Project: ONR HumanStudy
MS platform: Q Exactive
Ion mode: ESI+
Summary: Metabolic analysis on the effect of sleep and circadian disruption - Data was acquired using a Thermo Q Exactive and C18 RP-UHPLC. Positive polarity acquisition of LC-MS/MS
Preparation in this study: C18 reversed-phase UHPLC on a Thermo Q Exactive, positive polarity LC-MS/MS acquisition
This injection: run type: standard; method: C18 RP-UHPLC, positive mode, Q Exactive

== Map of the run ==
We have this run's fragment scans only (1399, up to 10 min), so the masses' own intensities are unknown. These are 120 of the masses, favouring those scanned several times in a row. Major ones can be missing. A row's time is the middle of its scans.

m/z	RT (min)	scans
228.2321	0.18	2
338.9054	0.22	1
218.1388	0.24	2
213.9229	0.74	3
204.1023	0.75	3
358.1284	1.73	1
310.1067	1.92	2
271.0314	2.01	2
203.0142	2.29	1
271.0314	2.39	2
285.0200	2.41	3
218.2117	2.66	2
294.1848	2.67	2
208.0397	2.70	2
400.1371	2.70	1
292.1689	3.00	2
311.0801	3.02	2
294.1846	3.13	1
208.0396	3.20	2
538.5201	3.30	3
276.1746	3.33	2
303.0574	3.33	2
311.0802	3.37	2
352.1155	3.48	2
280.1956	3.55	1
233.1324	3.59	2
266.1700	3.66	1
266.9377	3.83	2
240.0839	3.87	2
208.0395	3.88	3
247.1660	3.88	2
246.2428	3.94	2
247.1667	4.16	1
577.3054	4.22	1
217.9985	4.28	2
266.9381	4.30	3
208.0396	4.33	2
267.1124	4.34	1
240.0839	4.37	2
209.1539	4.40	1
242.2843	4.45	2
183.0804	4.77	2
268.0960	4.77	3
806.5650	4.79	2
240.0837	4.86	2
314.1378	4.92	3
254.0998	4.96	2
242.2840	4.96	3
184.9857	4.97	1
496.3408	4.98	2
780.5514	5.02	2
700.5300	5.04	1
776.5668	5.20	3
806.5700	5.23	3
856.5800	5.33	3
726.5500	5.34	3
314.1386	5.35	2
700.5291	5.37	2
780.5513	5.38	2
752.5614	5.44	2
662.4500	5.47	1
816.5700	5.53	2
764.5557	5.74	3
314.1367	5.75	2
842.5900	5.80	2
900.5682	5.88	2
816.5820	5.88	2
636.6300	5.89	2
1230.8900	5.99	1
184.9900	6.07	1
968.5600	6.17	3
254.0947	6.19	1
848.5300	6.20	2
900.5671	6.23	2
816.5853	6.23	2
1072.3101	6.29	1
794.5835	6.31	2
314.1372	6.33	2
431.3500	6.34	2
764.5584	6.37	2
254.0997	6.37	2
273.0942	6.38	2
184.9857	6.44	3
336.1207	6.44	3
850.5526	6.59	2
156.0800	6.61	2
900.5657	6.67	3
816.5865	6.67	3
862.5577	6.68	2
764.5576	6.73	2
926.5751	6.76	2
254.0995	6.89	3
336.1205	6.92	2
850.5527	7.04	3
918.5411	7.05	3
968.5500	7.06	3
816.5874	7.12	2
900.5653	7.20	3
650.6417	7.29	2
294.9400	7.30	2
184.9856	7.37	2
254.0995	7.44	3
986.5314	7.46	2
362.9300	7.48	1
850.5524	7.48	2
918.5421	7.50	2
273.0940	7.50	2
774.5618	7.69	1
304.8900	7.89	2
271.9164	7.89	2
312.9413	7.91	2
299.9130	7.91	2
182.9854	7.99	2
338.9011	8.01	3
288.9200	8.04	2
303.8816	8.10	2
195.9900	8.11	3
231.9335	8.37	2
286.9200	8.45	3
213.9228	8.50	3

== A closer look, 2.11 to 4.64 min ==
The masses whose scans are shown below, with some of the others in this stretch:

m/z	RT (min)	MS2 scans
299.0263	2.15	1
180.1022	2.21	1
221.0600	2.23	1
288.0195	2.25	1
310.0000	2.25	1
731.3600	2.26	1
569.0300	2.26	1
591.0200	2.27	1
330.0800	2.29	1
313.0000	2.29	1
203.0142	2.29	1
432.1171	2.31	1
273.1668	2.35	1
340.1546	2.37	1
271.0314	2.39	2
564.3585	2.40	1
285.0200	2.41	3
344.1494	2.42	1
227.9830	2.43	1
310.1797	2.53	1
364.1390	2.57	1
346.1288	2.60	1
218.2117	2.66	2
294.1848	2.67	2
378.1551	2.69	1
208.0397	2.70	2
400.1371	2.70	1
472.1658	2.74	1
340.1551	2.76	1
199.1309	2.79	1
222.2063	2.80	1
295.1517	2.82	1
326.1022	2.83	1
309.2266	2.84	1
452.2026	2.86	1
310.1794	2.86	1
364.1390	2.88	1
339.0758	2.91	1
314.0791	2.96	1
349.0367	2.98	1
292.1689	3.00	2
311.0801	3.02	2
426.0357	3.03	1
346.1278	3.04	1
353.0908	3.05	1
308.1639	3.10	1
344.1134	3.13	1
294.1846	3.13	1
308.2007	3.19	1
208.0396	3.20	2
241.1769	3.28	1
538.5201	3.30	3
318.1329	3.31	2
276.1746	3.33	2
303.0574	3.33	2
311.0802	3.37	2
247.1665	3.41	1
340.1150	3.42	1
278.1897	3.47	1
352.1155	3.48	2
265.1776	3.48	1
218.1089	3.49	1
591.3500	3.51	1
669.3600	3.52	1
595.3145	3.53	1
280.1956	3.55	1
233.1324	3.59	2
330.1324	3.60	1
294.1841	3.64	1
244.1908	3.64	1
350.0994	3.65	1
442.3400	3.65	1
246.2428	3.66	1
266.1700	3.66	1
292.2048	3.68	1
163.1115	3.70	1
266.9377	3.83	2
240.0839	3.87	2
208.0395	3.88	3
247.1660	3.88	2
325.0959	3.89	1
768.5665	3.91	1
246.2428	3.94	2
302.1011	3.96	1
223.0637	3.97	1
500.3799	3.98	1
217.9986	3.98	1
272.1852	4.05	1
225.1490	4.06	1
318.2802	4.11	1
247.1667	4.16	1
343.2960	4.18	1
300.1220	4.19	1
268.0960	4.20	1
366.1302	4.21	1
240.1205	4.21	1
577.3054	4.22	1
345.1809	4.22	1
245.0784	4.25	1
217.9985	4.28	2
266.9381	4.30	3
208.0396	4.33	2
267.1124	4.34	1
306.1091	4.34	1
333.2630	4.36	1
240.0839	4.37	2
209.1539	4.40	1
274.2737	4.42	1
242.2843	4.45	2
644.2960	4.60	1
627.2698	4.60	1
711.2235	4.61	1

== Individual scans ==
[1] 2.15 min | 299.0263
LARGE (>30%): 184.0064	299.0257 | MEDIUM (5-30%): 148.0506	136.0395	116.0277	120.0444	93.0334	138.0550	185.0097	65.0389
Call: Level 3: related to the [M+H]+ ion of sulfamethizole, Cc1nnc(NS(=O)(=O)c2ccc(N)cc2)s1, with +CO (+27.9949 Da). So [M+H]+ of C10H10N4O3S2. The link is tentative.
Annotated peaks: 65.0389 = C5H5+; 93.0334 = C6H5O+; 116.0277 = C3H6N3S+; 120.0444 = C7H6NO+; 136.0395 = C7H6NO2+; 138.0550 = C7H8NO2+; 148.0506 = C7H6N3O+; 184.0064 = C7H6NO3S+; 299.0257 = C10H11N4O3S2+ precursor

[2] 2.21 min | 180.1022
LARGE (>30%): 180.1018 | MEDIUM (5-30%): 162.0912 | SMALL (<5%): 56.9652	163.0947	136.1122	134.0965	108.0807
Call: Likely formula C10H13NO2 ([M+H]+, ion C10H14NO2+).
Annotated peaks: 108.0807 = C7H10N+ (loss of C3H4O2); 134.0965 = C9H12N+ (loss of CH2O2); 136.1122 = C9H14N+ (loss of CO2); 162.0912 = C10H12NO+ (loss of H2O); 180.1018 = C10H14NO2+ precursor

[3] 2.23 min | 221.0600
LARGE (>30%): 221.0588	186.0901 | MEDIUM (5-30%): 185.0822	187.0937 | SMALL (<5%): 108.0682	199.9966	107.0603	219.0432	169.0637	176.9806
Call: Likely formula C10H9ClN4 ([M+H]+, ion C10H10ClN4+).
Chance of each structure for C10H9ClN4 [M+H]+: 4-N-(5-chloropyrimidin-2-yl)benzene-1,4-diamine, Nc1ccc(Nc2ncc(Cl)cn2)cc1: 0.23; Nc1ccc(Nc2nccc(Cl)n2)cc1 (in silico): 0.12; 4-N-(6-chloropyridazin-3-yl)benzene-1,4-diamine, Nc1ccc(Nc2ccc(Cl)nn2)cc1: 0.03; not listed: 0.62
Annotated peaks: 185.0822 = C10H9N4+ (loss of HCl); 186.0901 = C10H10N4+•; 221.0588 = C10H10ClN4+ precursor

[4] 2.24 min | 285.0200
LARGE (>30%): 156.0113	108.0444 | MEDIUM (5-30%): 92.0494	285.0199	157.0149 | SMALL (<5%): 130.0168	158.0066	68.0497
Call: C10H9ClN4O2S, seen as [M+H]+. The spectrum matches Sulfachloropyridazine, Nc1ccc(S(=O)(=O)Nc2ccc(Cl)nn2)cc1 (MSI level 2). Could also be Sulfaclozine (Nc1ccc(S(=O)(=O)Nc2cncc(Cl)n2)cc1).
Annotated peaks: 68.0497 = C4H6N+; 92.0494 = C6H6N+; 108.0444 = C6H6NO+; 130.0168 = C4H5ClN3+; 156.0113 = C6H6NO2S+; 285.0199 = C10H10ClN4O2S+ precursor

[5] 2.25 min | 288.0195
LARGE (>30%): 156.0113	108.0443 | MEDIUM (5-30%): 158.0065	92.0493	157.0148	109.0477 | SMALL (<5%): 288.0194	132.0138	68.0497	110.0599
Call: [M+H]+ of C10H10ClN3O3S; best candidate, uncertain: Cc1onc(NS(=O)(=O)c2ccc(N)cc2)c1Cl.
Chance of each structure for C10H10ClN3O3S [M+H]+: Cc1onc(NS(=O)(=O)c2ccc(N)cc2)c1Cl: 0.67; not listed: 0.33
Annotated peaks: 68.0497 = C4H6N+; 92.0493 = C6H6N+; 108.0443 = C6H6NO+; 110.0599 = C6H8NO+; 156.0113 = C6H6NO2S+; 288.0194 = C10H11ClN3O3S+ precursor

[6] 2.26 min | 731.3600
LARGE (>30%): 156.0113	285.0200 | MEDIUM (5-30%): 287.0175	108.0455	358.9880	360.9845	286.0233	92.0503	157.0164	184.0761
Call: Unassigned.

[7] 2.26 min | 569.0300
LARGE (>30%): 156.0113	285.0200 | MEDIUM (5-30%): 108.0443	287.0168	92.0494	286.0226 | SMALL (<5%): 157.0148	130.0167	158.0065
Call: Ion formula C20H19Cl2N8O4S2+; adduct and structure open. Likely class: Benzene and substituted derivatives.
Annotated peaks: 92.0494 = C6H6N+; 108.0443 = C6H6NO+

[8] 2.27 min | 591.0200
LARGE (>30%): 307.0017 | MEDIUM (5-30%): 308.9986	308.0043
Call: Ion formula C20H18Cl2N8NaO4S2+; adduct and structure open.

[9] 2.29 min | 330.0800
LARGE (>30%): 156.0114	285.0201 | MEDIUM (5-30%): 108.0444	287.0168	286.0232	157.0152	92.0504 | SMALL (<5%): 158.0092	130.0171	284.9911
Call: Formula candidates: C17H16NO4S+ 0.35.

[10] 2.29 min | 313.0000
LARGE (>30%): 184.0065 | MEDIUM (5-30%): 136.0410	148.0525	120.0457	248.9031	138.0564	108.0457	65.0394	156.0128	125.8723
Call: No confident match or formula.

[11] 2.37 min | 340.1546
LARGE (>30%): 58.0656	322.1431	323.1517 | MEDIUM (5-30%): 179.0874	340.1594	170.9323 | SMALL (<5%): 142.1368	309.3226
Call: Ion formula C20H22NO4+; adduct and structure open.
Annotated peaks: 58.0656 = C3H8N+; 322.1431 = C20H20NO3+ (loss of H2O); 323.1517 = C20H21NO3+•

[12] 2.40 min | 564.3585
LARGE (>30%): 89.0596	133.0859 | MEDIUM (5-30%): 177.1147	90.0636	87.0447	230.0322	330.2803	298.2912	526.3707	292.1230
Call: Ion formula C24H54NO13+; adduct and structure open.
Annotated peaks: 87.0447 = C4H7O2+; 89.0596 = C4H9O2+; 133.0859 = C6H13O3+; 177.1147 = C11H15NO+•

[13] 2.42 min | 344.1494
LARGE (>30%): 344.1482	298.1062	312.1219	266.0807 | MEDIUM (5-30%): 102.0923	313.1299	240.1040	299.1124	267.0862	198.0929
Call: Likely formula C19H21NO5 ([M+H]+, ion C19H22NO5+).
Annotated peaks: 102.0923 = C5H12NO+; 266.0807 = C16H12NO3+; 298.1062 = C17H16NO4+ (loss of C2H6O); 312.1219 = C18H18NO4+ (loss of CH4O); 313.1299 = C18H19NO4+•; 344.1482 = C19H22NO5+ precursor

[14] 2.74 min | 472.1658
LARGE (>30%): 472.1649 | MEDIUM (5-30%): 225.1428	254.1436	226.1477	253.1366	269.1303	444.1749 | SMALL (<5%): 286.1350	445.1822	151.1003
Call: Formula candidates: C22H31KN3O4S+ 0.54; C25H25F3N3OS+ 0.45. The first would be C22H31N3O4S as [M+K]+. If C22H31KN3O4S+: fragments: 444.1749 C21H31KN3O3S+, 225.1428 C12H21N2S+.

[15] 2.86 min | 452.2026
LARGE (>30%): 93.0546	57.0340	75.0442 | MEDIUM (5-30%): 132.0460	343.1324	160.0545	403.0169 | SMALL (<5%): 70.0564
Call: Likely formula C21H26N2O8 ([M+NH4]+, ion C21H30N3O8+). Likely class: Benzene and substituted derivatives.
Chance of each structure for C21H26N2O8 [M+NH4]+: O=C(Nc1ccc(Cc2ccc(NC(=O)OCC(O)CO)cc2)cc1)OCC(O)CO (in silico): 0.21; O=C(Nc1ccc(Cc2ccc(NC(=O)OC(CO)CO)cc2)cc1)OC(CO)CO: 0.06; not listed: 0.73
Annotated peaks: 57.0340 = C3H5O+; 75.0442 = C3H7O2+; 93.0546 = C3H9O3+

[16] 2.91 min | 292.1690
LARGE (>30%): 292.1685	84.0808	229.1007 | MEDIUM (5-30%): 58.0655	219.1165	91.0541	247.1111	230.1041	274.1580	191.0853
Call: Ion formula C20H22NO+; adduct and structure open.
Annotated peaks: 58.0655 = C3H8N+; 84.0808 = C5H10N+; 91.0541 = C7H7+; 191.0853 = C15H11+; 219.1165 = C17H15+ (loss of C3H7NO); 229.1007 = C18H13+; 247.1111 = C18H15O+ (loss of C2H7N); 274.1580 = C20H20N+ (loss of H2O); 292.1685 = C20H22NO+ precursor

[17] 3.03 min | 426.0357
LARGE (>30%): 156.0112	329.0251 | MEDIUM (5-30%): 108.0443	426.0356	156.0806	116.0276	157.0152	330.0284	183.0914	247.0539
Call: Likely formula C15H15N5O4S3 ([M+H]+, ion C15H16N5O4S3+). Likely class: Benzene and substituted derivatives.
Chance of each structure for C15H15N5O4S3 [M+H]+: Cc1nnc(NS(=O)(=O)c2ccc(NS(=O)(=O)c3ccc(N)cc3)cc2)s1 (in silico): 0.22; not listed: 0.78
Annotated peaks: 108.0443 = C6H6NO+; 116.0276 = C3H6N3S+; 156.0112 = C6H6NO2S+; 156.0806 = C11H10N+; 247.0539 = C12H11N2O2S+; 329.0251 = C10H11N5O4S2+•; 426.0356 = C15H16N5O4S3+ precursor

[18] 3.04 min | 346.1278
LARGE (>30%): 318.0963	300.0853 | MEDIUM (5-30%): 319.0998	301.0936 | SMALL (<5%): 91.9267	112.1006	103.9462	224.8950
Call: Likely formula C18H19NO6 ([M+H]+, ion C18H20NO6+).
Annotated peaks: 300.0853 = C16H14NO5+ (loss of C2H6O); 301.0936 = C16H15NO5+•; 318.0963 = C16H16NO6+ (loss of C2H4)

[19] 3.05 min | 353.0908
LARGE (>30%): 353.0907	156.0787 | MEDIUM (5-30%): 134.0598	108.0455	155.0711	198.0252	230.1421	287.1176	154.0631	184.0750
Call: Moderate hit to N4-Acetylsulfadimethoxine, COc1cc(OC)nc(NS(=O)(=O)c2ccc(NC(C)=O)cc2)n1; C14H16N4O5S as [M+H]+. The formula is firmer than the structure.
Annotated peaks: 108.0455 = C6H6NO+; 134.0598 = C8H8NO+; 154.0631 = C8H10O3+•; 155.0711 = C8H11O3+; 198.0252 = C11H6N2S+•; 353.0907 = C14H17N4O5S+ precursor

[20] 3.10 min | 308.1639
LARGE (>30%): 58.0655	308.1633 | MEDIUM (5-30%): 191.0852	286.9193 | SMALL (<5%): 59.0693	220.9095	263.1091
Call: Ion formula C20H22NO2+; adduct and structure open.
Annotated peaks: 58.0655 = C3H8N+; 191.0852 = C15H11+; 308.1633 = C20H22NO2+ precursor

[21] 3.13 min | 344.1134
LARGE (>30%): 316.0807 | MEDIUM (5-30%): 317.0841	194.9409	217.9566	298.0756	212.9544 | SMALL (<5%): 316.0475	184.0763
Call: Neutral losses: C2H4 to 316.0807. Formula candidates: C18H18NO6+ 0.26.

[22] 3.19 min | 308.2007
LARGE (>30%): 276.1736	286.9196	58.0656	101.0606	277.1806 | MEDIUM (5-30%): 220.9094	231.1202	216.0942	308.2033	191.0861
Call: Best ion formula, uncertain: C21H26NO+. This ion alone may not settle the call.
Annotated peaks: 58.0656 = C3H8N+; 191.0861 = C15H11+; 276.1736 = C20H22N+ (loss of CH4O); 277.1806 = C20H23N+•; 308.2033 = C21H26NO+ precursor

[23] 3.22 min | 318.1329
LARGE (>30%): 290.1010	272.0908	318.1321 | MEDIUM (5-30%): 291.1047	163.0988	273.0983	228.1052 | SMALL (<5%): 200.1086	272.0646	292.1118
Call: Likely formula C17H19NO5 ([M+H]+, ion C17H20NO5+).
Annotated peaks: 163.0988 = C10H13NO+•; 200.1086 = C13H14NO+; 272.0908 = C15H14NO4+ (loss of C2H6O); 273.0983 = C15H15NO4+•; 290.1010 = C15H16NO5+ (loss of C2H4); 318.1321 = C17H20NO5+ precursor

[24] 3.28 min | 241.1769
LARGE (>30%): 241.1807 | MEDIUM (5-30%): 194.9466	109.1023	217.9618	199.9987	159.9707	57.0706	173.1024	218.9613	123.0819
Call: Unknown.

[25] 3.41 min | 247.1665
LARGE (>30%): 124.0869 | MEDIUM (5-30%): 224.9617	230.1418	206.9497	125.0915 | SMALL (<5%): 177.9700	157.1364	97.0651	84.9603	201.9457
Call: Possibly a dimer of the ion at 124.0869.

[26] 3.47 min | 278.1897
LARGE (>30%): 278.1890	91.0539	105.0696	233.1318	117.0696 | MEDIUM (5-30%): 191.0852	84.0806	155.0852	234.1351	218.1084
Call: Neutral formula C20H23N ([M+H]+); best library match Amitriptyline, SMILES CN(C)CCC=C1c2ccccc2CCc2ccccc21.
Annotated peaks: 84.0806 = C5H10N+; 91.0539 = C7H7+ benzyl/tropylium; 105.0696 = C8H9+; 117.0696 = C9H9+; 155.0852 = C12H11+; 191.0852 = C15H11+ (loss of C5H13N); 218.1084 = C17H14+•; 233.1318 = C18H17+ (loss of C2H7N); 278.1890 = C20H24N+ precursor

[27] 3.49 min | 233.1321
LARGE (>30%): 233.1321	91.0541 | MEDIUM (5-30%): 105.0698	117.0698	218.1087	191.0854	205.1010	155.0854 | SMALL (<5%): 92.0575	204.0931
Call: Ion formula C18H17+; adduct and structure open.
Annotated peaks: 91.0541 = C7H7+; 105.0698 = C8H9+; 117.0698 = C9H9+; 155.0854 = C12H11+ (loss of C6H6); 191.0854 = C15H11+ (loss of C3H6); 205.1010 = C16H13+ (loss of C2H4); 218.1087 = C17H14+•; 233.1321 = C18H17+ precursor

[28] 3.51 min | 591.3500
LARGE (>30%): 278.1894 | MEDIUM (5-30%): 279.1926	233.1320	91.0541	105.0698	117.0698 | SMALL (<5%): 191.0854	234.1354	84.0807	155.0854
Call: Unknown.

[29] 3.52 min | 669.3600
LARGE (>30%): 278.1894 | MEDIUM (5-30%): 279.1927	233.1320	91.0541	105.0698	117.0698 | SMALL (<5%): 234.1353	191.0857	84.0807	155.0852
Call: Ion formula C42H50N2NaO4+; adduct and structure open.
Chance of each structure for C21H25NO2 [2M+Na]+: CN(C)CCCC1(OC=O)c2ccccc2CCc2ccccc21 (in silico): 0.15; not listed: 0.85
Annotated peaks: 91.0541 = C7H7+; 105.0698 = C8H9+; 117.0698 = C9H9+; 233.1320 = C18H17+

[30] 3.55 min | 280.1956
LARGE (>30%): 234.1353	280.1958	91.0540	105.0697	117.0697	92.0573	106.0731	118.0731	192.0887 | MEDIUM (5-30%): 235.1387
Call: No annotation.

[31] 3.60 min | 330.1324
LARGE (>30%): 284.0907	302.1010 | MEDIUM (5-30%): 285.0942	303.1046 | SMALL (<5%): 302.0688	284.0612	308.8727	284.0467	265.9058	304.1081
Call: Likely formula C18H19NO5 ([M+H]+, ion C18H20NO5+).
Annotated peaks: 284.0907 = C16H14NO4+ (loss of C2H6O); 302.1010 = C16H16NO5+ (loss of C2H4)

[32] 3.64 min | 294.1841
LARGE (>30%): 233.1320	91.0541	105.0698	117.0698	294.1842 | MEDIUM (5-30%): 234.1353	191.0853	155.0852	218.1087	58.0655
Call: Ion formula C20H24NO+; adduct and structure open.
Annotated peaks: 58.0655 = C3H8N+; 91.0541 = C7H7+; 105.0698 = C8H9+; 117.0698 = C9H9+; 155.0852 = C12H11+; 191.0853 = C15H11+; 218.1087 = C17H14+•; 233.1320 = C18H17+ (loss of C2H7NO); 294.1842 = C20H24NO+ precursor

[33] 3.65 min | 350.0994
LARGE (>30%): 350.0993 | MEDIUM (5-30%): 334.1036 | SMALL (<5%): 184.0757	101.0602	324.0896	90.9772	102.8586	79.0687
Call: Formula C16H16FN3O3S ([M+H]+), rings plus double bonds: 10. No structure assigned.
Annotated peaks: 101.0602 = C5H9O2+; 350.0993 = C16H17FN3O3S+ precursor

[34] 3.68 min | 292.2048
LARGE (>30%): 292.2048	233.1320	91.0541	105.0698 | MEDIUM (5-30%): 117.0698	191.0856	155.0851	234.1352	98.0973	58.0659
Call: Likely formula C21H25N ([M+H]+, ion C21H26N+).
Chance of each structure: CCN(C)CCC=C1c2ccccc2CCc2ccccc21 as [M+H]+: 0.44; CC(C)NCCC=C1c2ccccc2CCc2ccccc21 as [M+H]+: 0.17; C[N+](C)(C)CCC=C1c2ccccc2CCc2ccccc21 as [M]+: 0.06; not listed: 0.33
Annotated peaks: 58.0659 = C3H8N+; 91.0541 = C7H7+; 98.0973 = C6H12N+; 105.0698 = C8H9+; 117.0698 = C9H9+; 155.0851 = C12H11+; 191.0856 = C15H11+; 233.1320 = C18H17+ (loss of C3H9N); 292.2048 = C21H26N+ precursor

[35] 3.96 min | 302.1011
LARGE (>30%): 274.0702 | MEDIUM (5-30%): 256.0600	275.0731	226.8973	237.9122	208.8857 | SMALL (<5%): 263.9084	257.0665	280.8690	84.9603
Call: Likely formula C16H15NO5 ([M+H]+, ion C16H16NO5+).
Chance of each structure for C16H15NO5 [M+H]+: CCOC(=O)c1cn2c3c(cc(OC)cc3c1=O)C(=O)CC2: 0.13; CCOC(=O)c1cn2c(cc1=O)-c1cc(O)c(O)cc1CC2: 0.12; not listed: 0.75
Annotated peaks: 256.0600 = C14H10NO4+ (loss of C2H6O); 274.0702 = C14H12NO5+ (loss of C2H4)

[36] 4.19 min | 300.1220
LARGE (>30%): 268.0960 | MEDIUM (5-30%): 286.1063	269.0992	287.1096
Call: Likely formula C17H17NO4 ([M+H]+, ion C17H18NO4+).
Chance of each structure for C17H17NO4 [M+H]+: COC(=O)c1cc2cc3c4c(c2oc1=O)CCCN4CCC3 (in silico): 0.20; not listed: 0.80
Annotated peaks: 268.0960 = C16H14NO3+ (loss of CH4O); 286.1063 = C16H16NO4+ (loss of CH2)

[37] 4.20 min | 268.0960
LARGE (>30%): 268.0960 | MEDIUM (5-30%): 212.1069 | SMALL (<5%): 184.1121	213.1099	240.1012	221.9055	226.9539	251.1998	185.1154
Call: Ion formula C16H14NO3+; adduct and structure open.
Annotated peaks: 184.1121 = C13H14N+ (loss of C3O3); 212.1069 = C14H14NO+ (loss of C2O2); 240.1012 = C15H14NO2+ (loss of CO); 268.0960 = C16H14NO3+ precursor

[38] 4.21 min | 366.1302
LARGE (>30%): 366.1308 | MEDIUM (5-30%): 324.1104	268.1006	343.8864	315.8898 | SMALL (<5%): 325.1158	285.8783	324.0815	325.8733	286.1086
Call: Ion formula C19H21NNaO5+; adduct and structure open. This ion alone may not settle the call.

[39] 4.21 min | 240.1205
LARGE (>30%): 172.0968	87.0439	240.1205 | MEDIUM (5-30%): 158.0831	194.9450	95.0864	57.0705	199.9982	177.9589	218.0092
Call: Unassigned.

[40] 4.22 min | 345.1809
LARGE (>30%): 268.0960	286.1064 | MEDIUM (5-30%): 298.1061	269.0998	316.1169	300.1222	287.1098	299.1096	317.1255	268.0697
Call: Best ion formula, uncertain: C19H25N2O4+. A better scan would help confirm this.
Chance of each structure for C19H21NO4 [M+NH4]+: CC(C)OC(=O)c1cc2cc3c4c(c2oc1=O)CCCN4CCC3: 0.31; not listed: 0.69
Annotated peaks: 268.0960 = C16H14NO3+; 286.1064 = C16H16NO4+ (loss of C3H9N); 300.1222 = C17H18NO4+ (loss of C2H7N)

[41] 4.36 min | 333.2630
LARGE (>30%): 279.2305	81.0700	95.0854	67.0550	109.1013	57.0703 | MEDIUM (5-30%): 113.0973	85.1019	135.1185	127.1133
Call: Likely formula C18H36O5 ([M+H]+, ion C18H37O5+).
Chance of each structure for C18H36O5 [M+H]+: CCCCCC(O)C(O)CC(O)CCCCCCCCC(=O)O (in silico): 0.05; 9,10,13-trihydroxystearic acid, CCCCCC(O)CCC(O)C(O)CCCCCCCC(=O)O: 0.04; 9,12,13-trihydroxyoctadecanoic acid, CCCCCC(O)C(O)CCC(O)CCCCCCCC(=O)O (in silico): 0.03; not listed: 0.88
Annotated peaks: 57.0703 = C4H9+; 67.0550 = C5H7+; 81.0700 = C6H9+; 85.1019 = C6H13+; 95.0854 = C7H11+; 109.1013 = C8H13+; 113.0973 = C7H13O+; 279.2305 = C18H31O2+ (loss of 3 H2O)

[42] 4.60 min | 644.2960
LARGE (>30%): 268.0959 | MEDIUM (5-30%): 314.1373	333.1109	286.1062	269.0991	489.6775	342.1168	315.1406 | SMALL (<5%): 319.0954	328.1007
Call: [2M+NH4]+ of C18H19NO4, probably Coumarin 314, CCOC(=O)c1cc2cc3c4c(c2oc1=O)CCCN4CCC3. This ion alone may not settle the call.
Annotated peaks: 268.0959 = C16H14NO3+ (piece *C(=O)c1cc2cc3c4c(c2oc1=O)CCCN4CCC3); 286.1062 = C16H16NO4+ (piece *OC(=O)c1cc2cc3c4c(c2oc1=O)CCCN4CCC3); 314.1373 = C18H20NO4+; 319.0954 = C20H15O4+; 333.1109 = C21H17O4+; 342.1168 = C15H20NO8+

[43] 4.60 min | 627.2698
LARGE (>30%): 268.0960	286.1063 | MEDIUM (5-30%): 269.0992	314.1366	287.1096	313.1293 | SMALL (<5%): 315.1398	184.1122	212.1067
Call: Elutes with scan 42, and together they fit one molecule, C18H19NO4, as [2M+NH4]+ there and [2M+H]+ here. That would make the ion C36H39N2O8+.
Annotated peaks: 268.0960 = C16H14NO3+; 286.1063 = C16H16NO4+; 313.1293 = C15H21O7+

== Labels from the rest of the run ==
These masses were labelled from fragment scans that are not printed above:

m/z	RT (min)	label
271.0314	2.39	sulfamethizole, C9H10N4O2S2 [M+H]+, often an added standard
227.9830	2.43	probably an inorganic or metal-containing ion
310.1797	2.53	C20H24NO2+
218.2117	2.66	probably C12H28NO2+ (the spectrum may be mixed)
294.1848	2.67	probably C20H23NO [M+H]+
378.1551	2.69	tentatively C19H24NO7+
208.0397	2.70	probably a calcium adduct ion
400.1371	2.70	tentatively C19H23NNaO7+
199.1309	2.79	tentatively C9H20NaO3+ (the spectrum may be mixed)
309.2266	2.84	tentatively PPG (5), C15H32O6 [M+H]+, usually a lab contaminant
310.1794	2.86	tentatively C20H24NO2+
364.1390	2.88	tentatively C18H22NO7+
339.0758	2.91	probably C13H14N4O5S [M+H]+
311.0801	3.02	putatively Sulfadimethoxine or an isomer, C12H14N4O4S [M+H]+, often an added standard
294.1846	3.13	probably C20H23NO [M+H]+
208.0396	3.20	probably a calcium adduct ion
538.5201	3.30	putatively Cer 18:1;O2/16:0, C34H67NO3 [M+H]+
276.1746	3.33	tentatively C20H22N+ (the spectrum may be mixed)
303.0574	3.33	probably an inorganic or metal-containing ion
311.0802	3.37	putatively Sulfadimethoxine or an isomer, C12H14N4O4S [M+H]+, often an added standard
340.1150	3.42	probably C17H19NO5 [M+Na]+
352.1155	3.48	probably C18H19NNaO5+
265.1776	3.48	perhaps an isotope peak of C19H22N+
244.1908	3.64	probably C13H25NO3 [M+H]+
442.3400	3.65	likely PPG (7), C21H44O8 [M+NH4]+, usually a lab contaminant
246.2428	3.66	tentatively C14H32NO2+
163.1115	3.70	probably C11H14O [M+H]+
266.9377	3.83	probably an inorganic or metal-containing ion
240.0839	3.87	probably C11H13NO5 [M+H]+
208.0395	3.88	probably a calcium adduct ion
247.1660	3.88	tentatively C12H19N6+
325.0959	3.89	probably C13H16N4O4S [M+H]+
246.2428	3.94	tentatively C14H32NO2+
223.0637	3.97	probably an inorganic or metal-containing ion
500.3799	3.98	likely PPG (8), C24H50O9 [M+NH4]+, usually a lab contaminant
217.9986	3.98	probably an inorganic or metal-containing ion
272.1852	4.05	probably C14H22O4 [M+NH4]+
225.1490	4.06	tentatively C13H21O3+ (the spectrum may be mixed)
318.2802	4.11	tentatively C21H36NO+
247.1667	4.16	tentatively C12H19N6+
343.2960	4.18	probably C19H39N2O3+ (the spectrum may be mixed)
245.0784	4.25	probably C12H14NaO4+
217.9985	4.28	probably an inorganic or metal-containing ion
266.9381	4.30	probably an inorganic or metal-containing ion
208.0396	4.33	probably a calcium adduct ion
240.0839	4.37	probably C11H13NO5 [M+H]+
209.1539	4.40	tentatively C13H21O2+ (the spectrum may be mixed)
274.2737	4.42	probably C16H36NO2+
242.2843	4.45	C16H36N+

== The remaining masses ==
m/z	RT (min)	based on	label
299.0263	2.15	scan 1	probably C10H10N4O3S2 [M+H]+
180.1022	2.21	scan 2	probably C10H13NO2 [M+H]+
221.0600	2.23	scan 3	probably C10H9ClN4 [M+H]+
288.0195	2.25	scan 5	tentatively Cc1onc(NS(=O)(=O)c2ccc(N)cc2)c1Cl, C10H10ClN3O3S [M+H]+, often an added standard
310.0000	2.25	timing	probably [M+Na]+ of the molecule that gives 288.0195 (tentatively Cc1onc(NS(=O)(=O)c2ccc(N)cc2)c1Cl), often an added standard
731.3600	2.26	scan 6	unknown
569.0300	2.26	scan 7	C20H19Cl2N8O4S2+
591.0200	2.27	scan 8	C20H18Cl2N8NaO4S2+
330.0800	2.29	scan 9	unknown
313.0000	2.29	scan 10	unknown
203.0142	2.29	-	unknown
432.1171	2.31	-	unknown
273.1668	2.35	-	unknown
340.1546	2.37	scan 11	C20H22NO4+
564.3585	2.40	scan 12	C24H54NO13+
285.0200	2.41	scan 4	putatively Sulfachloropyridazine or an isomer, C10H9ClN4O2S [M+H]+, often an added standard
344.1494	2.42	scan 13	probably C19H21NO5 [M+H]+
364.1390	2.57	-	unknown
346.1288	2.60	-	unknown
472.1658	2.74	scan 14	unknown
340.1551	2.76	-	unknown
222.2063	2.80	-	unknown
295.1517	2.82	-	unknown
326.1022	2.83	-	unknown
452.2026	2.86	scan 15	probably C21H26N2O8 [M+NH4]+
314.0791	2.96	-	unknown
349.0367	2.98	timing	probably [M+K]+ of the molecule that gives 311.0801 (putatively Sulfadimethoxine or an isomer), often an added standard
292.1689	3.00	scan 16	C20H22NO+
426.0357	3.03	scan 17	probably C15H15N5O4S3 [M+H]+
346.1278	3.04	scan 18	probably C18H19NO6 [M+H]+
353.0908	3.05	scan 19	tentatively N4-Acetylsulfadimethoxine or an isomer, C14H16N4O5S [M+H]+
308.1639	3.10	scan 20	C20H22NO2+
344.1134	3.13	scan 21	unknown
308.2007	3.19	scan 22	tentatively C21H26NO+
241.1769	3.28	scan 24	unknown
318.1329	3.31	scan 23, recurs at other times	probably C17H19NO5 [M+H]+ (perhaps background, or a peak's tail)
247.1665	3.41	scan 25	unknown
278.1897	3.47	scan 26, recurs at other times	putatively Amitriptyline, C20H23N [M+H]+ (perhaps background, or a peak's tail)
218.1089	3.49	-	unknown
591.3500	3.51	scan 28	unknown
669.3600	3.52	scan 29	C42H50N2NaO4+
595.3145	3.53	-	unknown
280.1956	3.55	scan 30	unknown
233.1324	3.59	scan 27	C18H17+
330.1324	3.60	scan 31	probably C18H19NO5 [M+H]+
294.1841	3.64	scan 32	C20H24NO+
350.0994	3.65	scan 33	probably C16H16FN3O3S [M+H]+
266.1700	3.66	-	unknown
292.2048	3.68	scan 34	probably C21H25N [M+H]+
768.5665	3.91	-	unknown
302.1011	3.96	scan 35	probably C16H15NO5 [M+H]+
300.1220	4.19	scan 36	probably C17H17NO4 [M+H]+
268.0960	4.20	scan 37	C16H14NO3+
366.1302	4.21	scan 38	probably C19H21NNaO5+
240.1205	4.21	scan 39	unknown
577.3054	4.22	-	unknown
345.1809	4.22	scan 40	tentatively C19H25N2O4+
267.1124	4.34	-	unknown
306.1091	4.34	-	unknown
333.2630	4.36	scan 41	probably C18H36O5 [M+H]+
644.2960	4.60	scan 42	likely Coumarin 314, C18H19NO4 [2M+NH4]+, usually a lab contaminant
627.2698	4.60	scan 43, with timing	probably [2M+H]+ of the molecule that gives 644.2960 (likely Coumarin 314), usually a lab contaminant
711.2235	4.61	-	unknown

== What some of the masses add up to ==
- At 2.25 min, 2 masses probably come from one molecule, tentatively Cc1onc(NS(=O)(=O)c2ccc(N)cc2)c1Cl (C10H10ClN3O3S), often an added standard: 288.0195 [M+H]+ and 310.0000 [M+Na]+.
- At 3.02 min, 2 masses probably come from one molecule, putatively Sulfadimethoxine or an isomer (C12H14N4O4S), often an added standard: 311.0801 [M+H]+ and 349.0367 [M+K]+.
- At 4.60 min, 2 masses probably come from one molecule, likely Coumarin 314 (C18H19NO4), usually a lab contaminant: 644.2960 [2M+NH4]+ and 627.2698 [2M+H]+.